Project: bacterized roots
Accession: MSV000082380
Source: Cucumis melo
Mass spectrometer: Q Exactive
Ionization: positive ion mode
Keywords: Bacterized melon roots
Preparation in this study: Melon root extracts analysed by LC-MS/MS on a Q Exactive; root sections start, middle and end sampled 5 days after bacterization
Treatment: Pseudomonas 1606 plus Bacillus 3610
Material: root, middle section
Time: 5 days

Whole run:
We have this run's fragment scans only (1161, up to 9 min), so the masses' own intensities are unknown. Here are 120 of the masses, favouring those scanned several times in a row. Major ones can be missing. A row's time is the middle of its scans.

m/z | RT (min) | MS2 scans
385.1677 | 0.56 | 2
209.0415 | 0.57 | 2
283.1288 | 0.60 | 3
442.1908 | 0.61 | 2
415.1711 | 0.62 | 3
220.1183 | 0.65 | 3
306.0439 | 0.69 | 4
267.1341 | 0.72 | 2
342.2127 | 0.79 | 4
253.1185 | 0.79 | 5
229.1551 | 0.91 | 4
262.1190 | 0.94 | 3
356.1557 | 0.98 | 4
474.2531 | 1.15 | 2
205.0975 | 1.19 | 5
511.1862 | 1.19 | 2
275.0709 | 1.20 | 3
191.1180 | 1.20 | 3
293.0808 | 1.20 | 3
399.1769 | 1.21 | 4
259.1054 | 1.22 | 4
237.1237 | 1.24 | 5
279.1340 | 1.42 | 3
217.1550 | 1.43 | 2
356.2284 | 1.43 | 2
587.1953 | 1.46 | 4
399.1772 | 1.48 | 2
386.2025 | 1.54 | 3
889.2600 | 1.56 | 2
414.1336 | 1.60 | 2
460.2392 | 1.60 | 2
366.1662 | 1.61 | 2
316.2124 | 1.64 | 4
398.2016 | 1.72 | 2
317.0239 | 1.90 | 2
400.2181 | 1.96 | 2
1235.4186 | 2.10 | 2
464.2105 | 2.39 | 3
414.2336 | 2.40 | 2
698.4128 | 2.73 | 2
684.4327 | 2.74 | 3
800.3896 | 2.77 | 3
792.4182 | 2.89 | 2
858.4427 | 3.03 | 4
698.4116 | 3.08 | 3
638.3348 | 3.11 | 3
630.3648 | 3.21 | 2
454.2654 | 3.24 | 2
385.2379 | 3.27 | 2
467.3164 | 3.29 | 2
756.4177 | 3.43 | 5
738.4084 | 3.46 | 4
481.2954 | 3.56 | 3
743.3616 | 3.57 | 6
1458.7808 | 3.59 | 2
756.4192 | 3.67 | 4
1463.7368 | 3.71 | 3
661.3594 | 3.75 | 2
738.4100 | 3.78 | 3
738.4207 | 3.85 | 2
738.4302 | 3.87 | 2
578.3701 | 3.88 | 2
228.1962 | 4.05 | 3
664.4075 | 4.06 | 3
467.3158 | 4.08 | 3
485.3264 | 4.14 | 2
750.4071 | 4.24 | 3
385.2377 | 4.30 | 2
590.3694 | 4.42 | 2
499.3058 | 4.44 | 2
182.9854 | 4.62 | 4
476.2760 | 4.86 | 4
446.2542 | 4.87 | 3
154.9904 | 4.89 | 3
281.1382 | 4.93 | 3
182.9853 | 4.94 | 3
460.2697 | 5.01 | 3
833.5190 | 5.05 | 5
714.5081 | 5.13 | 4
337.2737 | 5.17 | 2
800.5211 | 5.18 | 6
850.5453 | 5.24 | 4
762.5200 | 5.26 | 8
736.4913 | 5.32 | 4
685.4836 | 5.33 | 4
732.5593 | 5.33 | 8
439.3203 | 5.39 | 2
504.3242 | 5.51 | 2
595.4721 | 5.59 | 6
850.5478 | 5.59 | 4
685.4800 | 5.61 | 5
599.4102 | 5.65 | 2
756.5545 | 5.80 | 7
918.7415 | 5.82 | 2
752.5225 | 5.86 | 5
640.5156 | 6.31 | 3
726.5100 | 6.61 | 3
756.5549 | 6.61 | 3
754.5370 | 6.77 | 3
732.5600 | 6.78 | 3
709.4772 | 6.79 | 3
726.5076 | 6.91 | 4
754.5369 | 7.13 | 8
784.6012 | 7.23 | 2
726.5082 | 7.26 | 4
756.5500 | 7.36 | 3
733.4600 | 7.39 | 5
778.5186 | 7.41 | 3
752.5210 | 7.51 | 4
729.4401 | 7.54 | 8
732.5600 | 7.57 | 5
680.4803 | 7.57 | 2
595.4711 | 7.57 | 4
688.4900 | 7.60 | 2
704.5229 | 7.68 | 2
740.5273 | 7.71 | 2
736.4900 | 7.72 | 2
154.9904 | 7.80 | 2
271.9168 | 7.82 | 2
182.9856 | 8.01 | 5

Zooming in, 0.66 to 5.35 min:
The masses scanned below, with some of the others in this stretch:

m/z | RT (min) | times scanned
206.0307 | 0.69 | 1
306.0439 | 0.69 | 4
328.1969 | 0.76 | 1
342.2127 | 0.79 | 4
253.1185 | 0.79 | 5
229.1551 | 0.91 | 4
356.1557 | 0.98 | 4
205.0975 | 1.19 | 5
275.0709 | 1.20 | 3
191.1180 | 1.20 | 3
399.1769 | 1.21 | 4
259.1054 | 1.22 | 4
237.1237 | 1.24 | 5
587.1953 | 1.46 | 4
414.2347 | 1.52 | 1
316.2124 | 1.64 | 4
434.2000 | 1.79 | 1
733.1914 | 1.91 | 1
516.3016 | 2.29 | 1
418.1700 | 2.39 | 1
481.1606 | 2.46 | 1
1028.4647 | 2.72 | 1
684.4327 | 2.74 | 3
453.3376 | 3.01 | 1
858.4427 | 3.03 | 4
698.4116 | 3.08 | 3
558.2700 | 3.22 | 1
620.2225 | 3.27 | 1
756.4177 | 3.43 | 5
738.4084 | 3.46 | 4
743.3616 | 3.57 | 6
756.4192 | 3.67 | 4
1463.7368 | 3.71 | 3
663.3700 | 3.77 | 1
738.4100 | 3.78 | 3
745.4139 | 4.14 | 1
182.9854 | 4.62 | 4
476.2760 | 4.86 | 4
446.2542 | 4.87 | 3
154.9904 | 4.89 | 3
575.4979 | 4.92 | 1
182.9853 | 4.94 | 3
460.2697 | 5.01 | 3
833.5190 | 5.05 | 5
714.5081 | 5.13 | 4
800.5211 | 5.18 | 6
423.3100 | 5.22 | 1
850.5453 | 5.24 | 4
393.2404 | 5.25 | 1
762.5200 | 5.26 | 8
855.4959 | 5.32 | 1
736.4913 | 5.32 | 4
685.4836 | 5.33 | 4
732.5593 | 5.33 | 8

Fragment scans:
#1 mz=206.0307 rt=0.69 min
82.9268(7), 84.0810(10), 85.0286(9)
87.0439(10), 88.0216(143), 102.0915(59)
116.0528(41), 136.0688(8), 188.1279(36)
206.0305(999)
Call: Candidate ion formulas, none certain: C7H12NO2S2+ 0.73. Assuming C7H12NO2S2+: fragments: 116.0528 C5H10NS+, 102.0915 C5H12NO+, 88.0216 C3H6NS+, 87.0439 C4H7O2+, 85.0286 C4H5O2+, 84.0810 C5H10N+.

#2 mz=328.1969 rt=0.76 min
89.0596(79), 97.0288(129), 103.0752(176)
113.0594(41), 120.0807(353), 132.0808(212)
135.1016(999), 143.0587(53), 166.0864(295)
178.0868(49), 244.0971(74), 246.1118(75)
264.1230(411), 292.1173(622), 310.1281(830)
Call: By mass alone: 135.1016 C6H15O3+, 120.0807 C8H10N+, 103.0752 C5H11O2+, 97.0288 C5H5O2+, 89.0596 C4H9O2+. Commonly read as 120.0807 (phenylalanine immonium), though other structures fit.

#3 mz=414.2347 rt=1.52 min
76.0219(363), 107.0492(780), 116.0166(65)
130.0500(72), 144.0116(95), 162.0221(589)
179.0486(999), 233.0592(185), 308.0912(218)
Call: By mass alone: 130.0500 C5H8NO3+, 107.0492 C7H7O+.

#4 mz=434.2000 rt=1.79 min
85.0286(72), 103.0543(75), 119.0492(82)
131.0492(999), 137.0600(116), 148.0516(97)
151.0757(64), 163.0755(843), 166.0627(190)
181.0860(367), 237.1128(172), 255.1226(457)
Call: [M+NH4]+ of C19H28O10; a weak lead is COc1cc(C=CCO)ccc1OC(CO)COC1OC(CO)C(O)C(O)C1O or something close to it. Confidence 0.52.
Peaks:
  85.0286: C4H5O2+
  103.0543: C8H7+
  119.0492: C8H7O+
  131.0492: C9H7O+
  137.0600: C8H9O2+
  151.0757: C9H11O2+
  163.0755: C10H11O2+
  166.0627: C9H10O3+•
  181.0860: C10H13O3+
  237.1128: C13H17O4+ (loss of C6H15NO6)
  255.1226: C13H19O5+ (loss of C6H13NO5)
Chance of each structure for C19H28O10 [M+NH4]+:
  COc1cc(C=CCO)ccc1OC(CO)COC1OC(CO)C(O)C(O)C1O, p=28%
  COc1cc(C=CCOC(CO)COC2OC(CO)C(O)C(O)C2O)ccc1O, p=13%
  none of these, p=59%

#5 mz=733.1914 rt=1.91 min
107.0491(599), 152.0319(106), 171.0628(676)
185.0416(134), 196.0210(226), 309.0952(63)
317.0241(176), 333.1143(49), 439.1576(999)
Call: By mass alone: 107.0491 C7H7O+. Candidate ion formulas, none certain: C27H38N2NaO20+ 0.11.

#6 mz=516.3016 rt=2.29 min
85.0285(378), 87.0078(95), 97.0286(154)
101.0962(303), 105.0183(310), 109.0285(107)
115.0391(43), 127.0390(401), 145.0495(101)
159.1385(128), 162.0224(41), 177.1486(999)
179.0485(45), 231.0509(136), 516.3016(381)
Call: C22H46NO12+; most likely C22H42O12 as [M+NH4]+. No structure assigned. Confidence 0.84.
Peaks:
  85.0285: C4H5O2+
  87.0078: C3H3O3+
  97.0286: C5H5O2+
  101.0962: C6H13O+
  105.0183: C3H5O4+
  109.0285: C6H5O2+
  115.0391: C5H7O3+
  127.0390: C6H7O3+
  145.0495: C6H9O4+
  159.1385: C9H19O2+
  177.1486: C9H21O3+
  179.0485: C13H7O+
  231.0509: C9H11O7+
  516.3016: C22H46NO12+ precursor

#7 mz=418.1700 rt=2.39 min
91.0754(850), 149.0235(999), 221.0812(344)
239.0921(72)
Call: C18H28NO10+; most likely C18H24O10 as [M+NH4]+. No structure assigned. Confidence 0.82.
Peaks:
  91.0754: C4H11O2+
  149.0235: C8H5O3+
  221.0812: C12H13O4+ (loss of C6H15NO6)
  239.0921: C12H15O5+ (loss of C6H13NO5)

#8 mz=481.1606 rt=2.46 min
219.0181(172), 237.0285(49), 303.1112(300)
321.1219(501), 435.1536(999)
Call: Losses from the precursor: CH2O2 to 435.1536. Candidate ion formulas, none certain: C17H29N4O10S+ 0.42.

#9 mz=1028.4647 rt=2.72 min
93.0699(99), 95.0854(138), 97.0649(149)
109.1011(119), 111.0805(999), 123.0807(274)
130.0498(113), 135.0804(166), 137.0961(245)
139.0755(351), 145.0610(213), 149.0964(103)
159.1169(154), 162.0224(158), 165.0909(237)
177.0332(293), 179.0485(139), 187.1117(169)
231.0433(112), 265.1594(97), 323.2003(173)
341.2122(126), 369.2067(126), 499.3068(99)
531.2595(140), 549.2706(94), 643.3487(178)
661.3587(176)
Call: By mass alone: 159.1169 C12H15+, 149.0964 C10H13O+, 145.0610 C5H9N2O3+, 137.0961 C9H13O+, 135.0804 C9H11O+, 130.0498 C5H8NO3+, 123.0807 C8H11O+, 111.0805 C7H11O+, 109.1011 C8H13+, 97.0649 C6H9O+, 95.0854 C7H11+, 93.0699 C7H9+.

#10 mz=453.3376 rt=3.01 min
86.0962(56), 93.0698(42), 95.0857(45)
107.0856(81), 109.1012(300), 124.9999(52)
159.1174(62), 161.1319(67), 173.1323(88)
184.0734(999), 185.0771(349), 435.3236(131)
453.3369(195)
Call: By mass alone: 173.1323 C13H17+, 161.1319 C12H17+, 159.1174 C12H15+, 109.1012 C8H13+, 107.0856 C8H11+, 86.0962 C5H12N+.

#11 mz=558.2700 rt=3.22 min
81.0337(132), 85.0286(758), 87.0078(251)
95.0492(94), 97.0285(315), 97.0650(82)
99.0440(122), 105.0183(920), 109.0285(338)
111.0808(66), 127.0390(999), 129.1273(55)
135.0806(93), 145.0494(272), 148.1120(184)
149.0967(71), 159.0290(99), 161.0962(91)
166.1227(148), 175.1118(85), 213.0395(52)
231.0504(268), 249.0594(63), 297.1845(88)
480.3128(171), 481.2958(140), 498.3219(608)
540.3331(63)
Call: Candidate ion formulas, none certain: C30H40NO9+ 0.52. Top candidate: [M+NH4]+ of C30H36O9. Assuming C30H40NO9+: fragments: 297.1845 C20H25O2+, 231.0504 C9H11O7+, 213.0395 C9H9O6+, 175.1118 C12H15O+, 166.1227 C10H16NO+, 161.0962 C11H13O+, 159.0290 C6H7O5+, 149.0967 C10H13O+, 145.0494 C6H9O4+, 135.0806 C9H11O+, 129.1273 C8H17O+, 127.0390 C6H7O3+, 111.0808 C7H11O+, 109.0285 C6H5O2+, 105.0183 C3H5O4+, 99.0440 C5H7O2+, 97.0650 C6H9O+, 97.0285 C5H5O2+, 95.0492 C6H7O+, 87.0078 C3H3O3+, 85.0286 C4H5O2+, 81.0337 C5H5O+.

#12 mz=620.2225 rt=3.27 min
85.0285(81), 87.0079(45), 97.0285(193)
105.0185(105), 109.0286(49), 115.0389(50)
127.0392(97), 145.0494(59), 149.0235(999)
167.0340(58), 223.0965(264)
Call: Best ion formula, uncertain: C26H38NO16+. Confidence 0.81.
Peaks:
  85.0285: C4H5O2+
  87.0079: C3H3O3+
  97.0285: C5H5O2+
  105.0185: C3H5O4+
  109.0286: C6H5O2+
  115.0389: C5H7O3+
  127.0392: C6H7O3+
  145.0494: C6H9O4+
  149.0235: C8H5O3+
  167.0340: C8H7O4+
  223.0965: C12H15O4+

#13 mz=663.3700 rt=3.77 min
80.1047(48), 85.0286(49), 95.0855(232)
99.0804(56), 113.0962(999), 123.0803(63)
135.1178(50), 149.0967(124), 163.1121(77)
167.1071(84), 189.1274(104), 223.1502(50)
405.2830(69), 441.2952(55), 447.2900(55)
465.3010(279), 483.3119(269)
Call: By mass alone: 167.1071 C10H15O2+, 163.1121 C11H15O+, 149.0967 C10H13O+, 123.0803 C8H11O+, 113.0962 C7H13O+, 99.0804 C6H11O+, 95.0855 C7H11+.

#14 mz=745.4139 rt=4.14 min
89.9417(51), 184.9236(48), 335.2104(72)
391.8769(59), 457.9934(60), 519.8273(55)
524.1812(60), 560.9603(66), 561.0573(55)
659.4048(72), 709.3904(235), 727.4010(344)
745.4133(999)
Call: Best ion formula, uncertain: C39H62NaO12+.

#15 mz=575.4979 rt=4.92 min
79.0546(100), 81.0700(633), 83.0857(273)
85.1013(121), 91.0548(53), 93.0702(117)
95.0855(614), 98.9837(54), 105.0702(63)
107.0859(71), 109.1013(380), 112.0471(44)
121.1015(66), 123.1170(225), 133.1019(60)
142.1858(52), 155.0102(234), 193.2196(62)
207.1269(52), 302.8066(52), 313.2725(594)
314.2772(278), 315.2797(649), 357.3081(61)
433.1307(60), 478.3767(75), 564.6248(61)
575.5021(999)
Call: By mass alone: 133.1019 C10H13+, 123.1170 C9H15+, 121.1015 C9H13+, 109.1013 C8H13+, 107.0859 C8H11+, 105.0702 C8H9+, 95.0855 C7H11+, 93.0702 C7H9+, 91.0548 C7H7+, 85.1013 C6H13+, 83.0857 C6H11+, 81.0700 C6H9+, 79.0546 C6H7+.

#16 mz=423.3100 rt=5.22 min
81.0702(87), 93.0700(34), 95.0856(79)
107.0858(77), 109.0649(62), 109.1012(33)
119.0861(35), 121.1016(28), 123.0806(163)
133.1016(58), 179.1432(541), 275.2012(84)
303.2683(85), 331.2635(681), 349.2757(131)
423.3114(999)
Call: C25H43O5+; most likely C25H42O5 as [M+H]+. No structure assigned. Confidence 0.83.
Peaks:
  81.0702: C6H9+
  93.0700: C7H9+
  95.0856: C7H11+
  107.0858: C8H11+
  109.0649: C7H9O+
  109.1012: C8H13+
  119.0861: C9H11+
  121.1016: C9H13+
  123.0806: C8H11O+
  133.1016: C10H13+
  179.1432: C12H19O+
  275.2012: C18H27O2+ (loss of C7H16O3)
  303.2683: C21H35O+ (loss of C4H8O4)
  331.2635: C22H35O2+ (loss of C3H8O3)
  423.3114: C25H43O5+ precursor
Chance of each structure for C25H42O5 [M+H]+:
  CCCCCc1oc(C=CCCCCCCCCC(=O)OCC(O)CO)c(C)c1C (in silico), p=16%
  none of these, p=84%

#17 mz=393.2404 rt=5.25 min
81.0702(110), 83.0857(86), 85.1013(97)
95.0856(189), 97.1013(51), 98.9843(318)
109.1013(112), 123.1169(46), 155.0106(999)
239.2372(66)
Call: Composition C19H38O6P+; not identified further. Confidence 0.99. Class: Glycerophospholipids.
Peaks:
  81.0702: C6H9+
  83.0857: C6H11+
  85.1013: C6H13+
  95.0856: C7H11+
  97.1013: C7H13+
  98.9843: H4O4P+
  109.1013: C8H13+
  123.1169: C9H15+
  155.0106: C3H8O5P+
  239.2372: C16H31O+ (loss of C3H7O5P)

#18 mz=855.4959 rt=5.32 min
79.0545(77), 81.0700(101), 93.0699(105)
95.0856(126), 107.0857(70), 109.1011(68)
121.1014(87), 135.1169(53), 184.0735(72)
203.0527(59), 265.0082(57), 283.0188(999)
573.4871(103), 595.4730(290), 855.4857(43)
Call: Probably PI 34:3, C43H77O13P, as [M+Na]+. This ion alone may not settle the call. Confidence 0.82.
Peaks:
  79.0545: C6H7+
  81.0700: C6H9+
  93.0699: C7H9+
  95.0856: C7H11+
  107.0857: C8H11+
  109.1011: C8H13+
  121.1014: C9H13+
  135.1169: C10H15+
  203.0527: C6H12NaO6+
  265.0082: C6H11NaO8P+
  283.0188: C6H13NaO9P+
  595.4730: C39H63O4+

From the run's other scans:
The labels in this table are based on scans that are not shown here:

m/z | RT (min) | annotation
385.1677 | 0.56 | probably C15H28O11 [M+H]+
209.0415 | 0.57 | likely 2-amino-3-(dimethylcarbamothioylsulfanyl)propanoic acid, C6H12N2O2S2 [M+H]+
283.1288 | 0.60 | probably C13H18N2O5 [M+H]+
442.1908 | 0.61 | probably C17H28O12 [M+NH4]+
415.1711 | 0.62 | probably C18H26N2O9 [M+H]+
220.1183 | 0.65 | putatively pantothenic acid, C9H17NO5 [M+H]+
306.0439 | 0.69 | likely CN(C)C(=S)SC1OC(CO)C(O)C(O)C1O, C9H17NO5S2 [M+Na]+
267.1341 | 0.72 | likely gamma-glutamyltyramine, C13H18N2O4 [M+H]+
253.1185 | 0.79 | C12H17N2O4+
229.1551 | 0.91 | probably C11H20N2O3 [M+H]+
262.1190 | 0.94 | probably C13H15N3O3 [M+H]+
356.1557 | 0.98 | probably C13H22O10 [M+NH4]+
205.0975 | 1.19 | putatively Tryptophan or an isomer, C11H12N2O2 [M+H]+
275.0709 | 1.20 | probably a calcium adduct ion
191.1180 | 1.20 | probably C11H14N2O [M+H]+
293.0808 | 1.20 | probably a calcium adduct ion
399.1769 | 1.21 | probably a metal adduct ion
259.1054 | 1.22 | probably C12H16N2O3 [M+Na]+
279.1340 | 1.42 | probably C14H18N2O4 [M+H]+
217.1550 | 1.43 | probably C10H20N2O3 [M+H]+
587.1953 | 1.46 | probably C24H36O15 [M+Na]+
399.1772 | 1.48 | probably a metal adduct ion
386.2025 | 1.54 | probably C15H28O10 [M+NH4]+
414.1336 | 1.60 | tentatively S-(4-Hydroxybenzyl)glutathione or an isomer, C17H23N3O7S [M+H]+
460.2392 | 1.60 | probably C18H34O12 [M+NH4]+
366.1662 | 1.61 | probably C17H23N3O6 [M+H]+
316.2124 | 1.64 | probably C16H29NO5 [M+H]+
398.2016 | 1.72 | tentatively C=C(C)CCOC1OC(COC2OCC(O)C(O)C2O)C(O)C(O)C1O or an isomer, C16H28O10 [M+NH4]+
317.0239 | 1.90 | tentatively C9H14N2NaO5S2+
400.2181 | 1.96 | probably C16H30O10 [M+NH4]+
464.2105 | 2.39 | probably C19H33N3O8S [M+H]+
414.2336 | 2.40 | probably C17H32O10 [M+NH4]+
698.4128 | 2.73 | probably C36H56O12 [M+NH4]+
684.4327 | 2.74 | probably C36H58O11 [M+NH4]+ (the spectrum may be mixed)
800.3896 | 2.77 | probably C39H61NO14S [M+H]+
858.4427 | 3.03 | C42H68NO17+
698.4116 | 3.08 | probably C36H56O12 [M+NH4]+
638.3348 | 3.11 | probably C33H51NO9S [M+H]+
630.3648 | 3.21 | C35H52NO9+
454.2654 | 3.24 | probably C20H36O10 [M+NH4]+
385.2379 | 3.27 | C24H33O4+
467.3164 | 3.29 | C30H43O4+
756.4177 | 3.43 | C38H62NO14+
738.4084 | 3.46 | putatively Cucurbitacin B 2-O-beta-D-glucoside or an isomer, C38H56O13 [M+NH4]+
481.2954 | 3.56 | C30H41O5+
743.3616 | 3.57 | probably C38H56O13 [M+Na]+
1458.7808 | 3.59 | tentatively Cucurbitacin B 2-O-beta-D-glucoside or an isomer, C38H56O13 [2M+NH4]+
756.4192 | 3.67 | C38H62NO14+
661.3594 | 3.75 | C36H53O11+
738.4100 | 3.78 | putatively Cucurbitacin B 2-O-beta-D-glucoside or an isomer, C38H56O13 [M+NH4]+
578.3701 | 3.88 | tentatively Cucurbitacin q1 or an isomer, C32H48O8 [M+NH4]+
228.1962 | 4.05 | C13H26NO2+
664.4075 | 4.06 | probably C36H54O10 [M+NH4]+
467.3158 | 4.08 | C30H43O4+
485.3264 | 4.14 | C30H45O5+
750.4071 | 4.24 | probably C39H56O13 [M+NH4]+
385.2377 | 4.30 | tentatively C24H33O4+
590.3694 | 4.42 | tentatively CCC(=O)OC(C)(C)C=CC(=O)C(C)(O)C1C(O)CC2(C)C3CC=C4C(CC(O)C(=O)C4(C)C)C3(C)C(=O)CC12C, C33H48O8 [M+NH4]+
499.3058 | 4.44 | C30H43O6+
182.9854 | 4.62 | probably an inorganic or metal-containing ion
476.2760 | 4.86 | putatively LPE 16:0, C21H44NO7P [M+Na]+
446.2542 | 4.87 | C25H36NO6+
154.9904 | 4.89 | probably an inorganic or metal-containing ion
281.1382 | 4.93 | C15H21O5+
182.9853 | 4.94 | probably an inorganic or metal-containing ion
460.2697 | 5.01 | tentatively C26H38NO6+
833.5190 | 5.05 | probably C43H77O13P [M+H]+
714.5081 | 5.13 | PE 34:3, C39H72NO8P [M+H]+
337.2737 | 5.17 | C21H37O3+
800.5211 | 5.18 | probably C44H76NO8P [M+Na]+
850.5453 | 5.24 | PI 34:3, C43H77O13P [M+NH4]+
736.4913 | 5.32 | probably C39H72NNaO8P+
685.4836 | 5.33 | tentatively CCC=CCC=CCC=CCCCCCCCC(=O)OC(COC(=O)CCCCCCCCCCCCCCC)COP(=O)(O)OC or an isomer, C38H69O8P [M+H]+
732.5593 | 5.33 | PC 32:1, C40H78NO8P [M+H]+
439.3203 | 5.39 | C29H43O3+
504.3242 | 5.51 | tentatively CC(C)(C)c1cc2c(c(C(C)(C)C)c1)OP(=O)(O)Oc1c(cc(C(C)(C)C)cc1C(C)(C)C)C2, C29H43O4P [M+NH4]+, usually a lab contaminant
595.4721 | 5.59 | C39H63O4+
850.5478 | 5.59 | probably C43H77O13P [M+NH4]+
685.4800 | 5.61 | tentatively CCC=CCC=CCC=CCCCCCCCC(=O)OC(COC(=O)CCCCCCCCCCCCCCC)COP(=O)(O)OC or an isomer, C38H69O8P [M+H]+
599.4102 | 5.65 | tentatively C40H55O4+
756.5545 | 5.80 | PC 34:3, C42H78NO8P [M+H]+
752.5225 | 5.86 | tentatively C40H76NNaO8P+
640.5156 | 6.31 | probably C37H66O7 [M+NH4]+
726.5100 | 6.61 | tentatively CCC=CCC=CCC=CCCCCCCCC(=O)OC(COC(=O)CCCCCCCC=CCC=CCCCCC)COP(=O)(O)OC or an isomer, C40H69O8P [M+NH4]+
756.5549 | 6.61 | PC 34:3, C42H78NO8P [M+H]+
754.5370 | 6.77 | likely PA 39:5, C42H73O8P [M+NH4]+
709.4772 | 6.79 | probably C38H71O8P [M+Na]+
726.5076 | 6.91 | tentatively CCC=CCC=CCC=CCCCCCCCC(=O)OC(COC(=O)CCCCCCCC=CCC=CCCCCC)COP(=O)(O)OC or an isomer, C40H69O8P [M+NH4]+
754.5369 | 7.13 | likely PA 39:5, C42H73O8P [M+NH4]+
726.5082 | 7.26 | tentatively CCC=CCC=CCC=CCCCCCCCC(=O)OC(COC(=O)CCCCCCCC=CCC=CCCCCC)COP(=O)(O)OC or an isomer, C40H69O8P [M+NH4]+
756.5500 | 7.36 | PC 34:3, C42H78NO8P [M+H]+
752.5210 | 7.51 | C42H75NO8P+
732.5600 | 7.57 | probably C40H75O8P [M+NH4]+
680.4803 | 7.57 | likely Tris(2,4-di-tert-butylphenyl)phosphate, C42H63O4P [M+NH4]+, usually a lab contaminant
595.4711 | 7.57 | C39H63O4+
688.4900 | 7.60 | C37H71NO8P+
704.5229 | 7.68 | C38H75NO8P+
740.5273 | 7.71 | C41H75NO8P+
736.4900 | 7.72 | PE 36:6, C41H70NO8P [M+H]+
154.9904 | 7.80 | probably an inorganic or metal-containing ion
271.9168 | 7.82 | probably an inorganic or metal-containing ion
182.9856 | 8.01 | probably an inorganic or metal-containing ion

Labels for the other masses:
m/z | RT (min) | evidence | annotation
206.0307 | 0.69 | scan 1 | no label
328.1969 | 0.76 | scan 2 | no label
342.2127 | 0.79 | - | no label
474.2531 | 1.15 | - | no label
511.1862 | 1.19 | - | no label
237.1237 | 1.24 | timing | probably [M+H]+ of the molecule that gives 259.1054 (C12H16N2O3)
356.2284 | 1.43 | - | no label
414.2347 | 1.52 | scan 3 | no label
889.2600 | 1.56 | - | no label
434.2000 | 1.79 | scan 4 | tentatively COc1cc(C=CCO)ccc1OC(CO)COC1OC(CO)C(O)C(O)C1O or an isomer, C19H28O10 [M+NH4]+
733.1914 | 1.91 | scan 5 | no label
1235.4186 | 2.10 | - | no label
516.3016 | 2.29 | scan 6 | probably C22H42O12 [M+NH4]+
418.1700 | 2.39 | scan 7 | probably C18H24O10 [M+NH4]+
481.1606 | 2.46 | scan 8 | no label
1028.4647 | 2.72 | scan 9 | no label
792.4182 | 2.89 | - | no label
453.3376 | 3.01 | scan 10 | no label
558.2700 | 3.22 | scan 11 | no label
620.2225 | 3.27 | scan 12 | tentatively C26H38NO16+
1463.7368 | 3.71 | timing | probably [2M+Na]+ of the molecule that gives 738.4100 (putatively Cucurbitacin B 2-O-beta-D-glucoside or an isomer)
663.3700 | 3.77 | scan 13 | no label
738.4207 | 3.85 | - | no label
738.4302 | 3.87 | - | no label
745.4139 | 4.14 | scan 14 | tentatively C39H62NaO12+
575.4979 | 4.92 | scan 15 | no label
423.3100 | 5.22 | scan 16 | probably C25H42O5 [M+H]+
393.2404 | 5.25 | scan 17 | C19H38O6P+
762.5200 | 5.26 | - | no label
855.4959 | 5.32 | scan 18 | likely PI 34:3, C43H77O13P [M+Na]+
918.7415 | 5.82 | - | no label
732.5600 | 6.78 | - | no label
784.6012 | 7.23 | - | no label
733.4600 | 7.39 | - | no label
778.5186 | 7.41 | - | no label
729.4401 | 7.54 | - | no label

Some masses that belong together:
- At 1.22 min, 2 masses probably come from one molecule, C12H16N2O3: 259.1054 [M+Na]+ and 237.1237 [M+H]+.
- At 3.78 min, 2 masses probably come from one molecule, putatively Cucurbitacin B 2-O-beta-D-glucoside or an isomer (C38H56O13): 738.4100 [M+NH4]+ and 1463.7368 [2M+Na]+.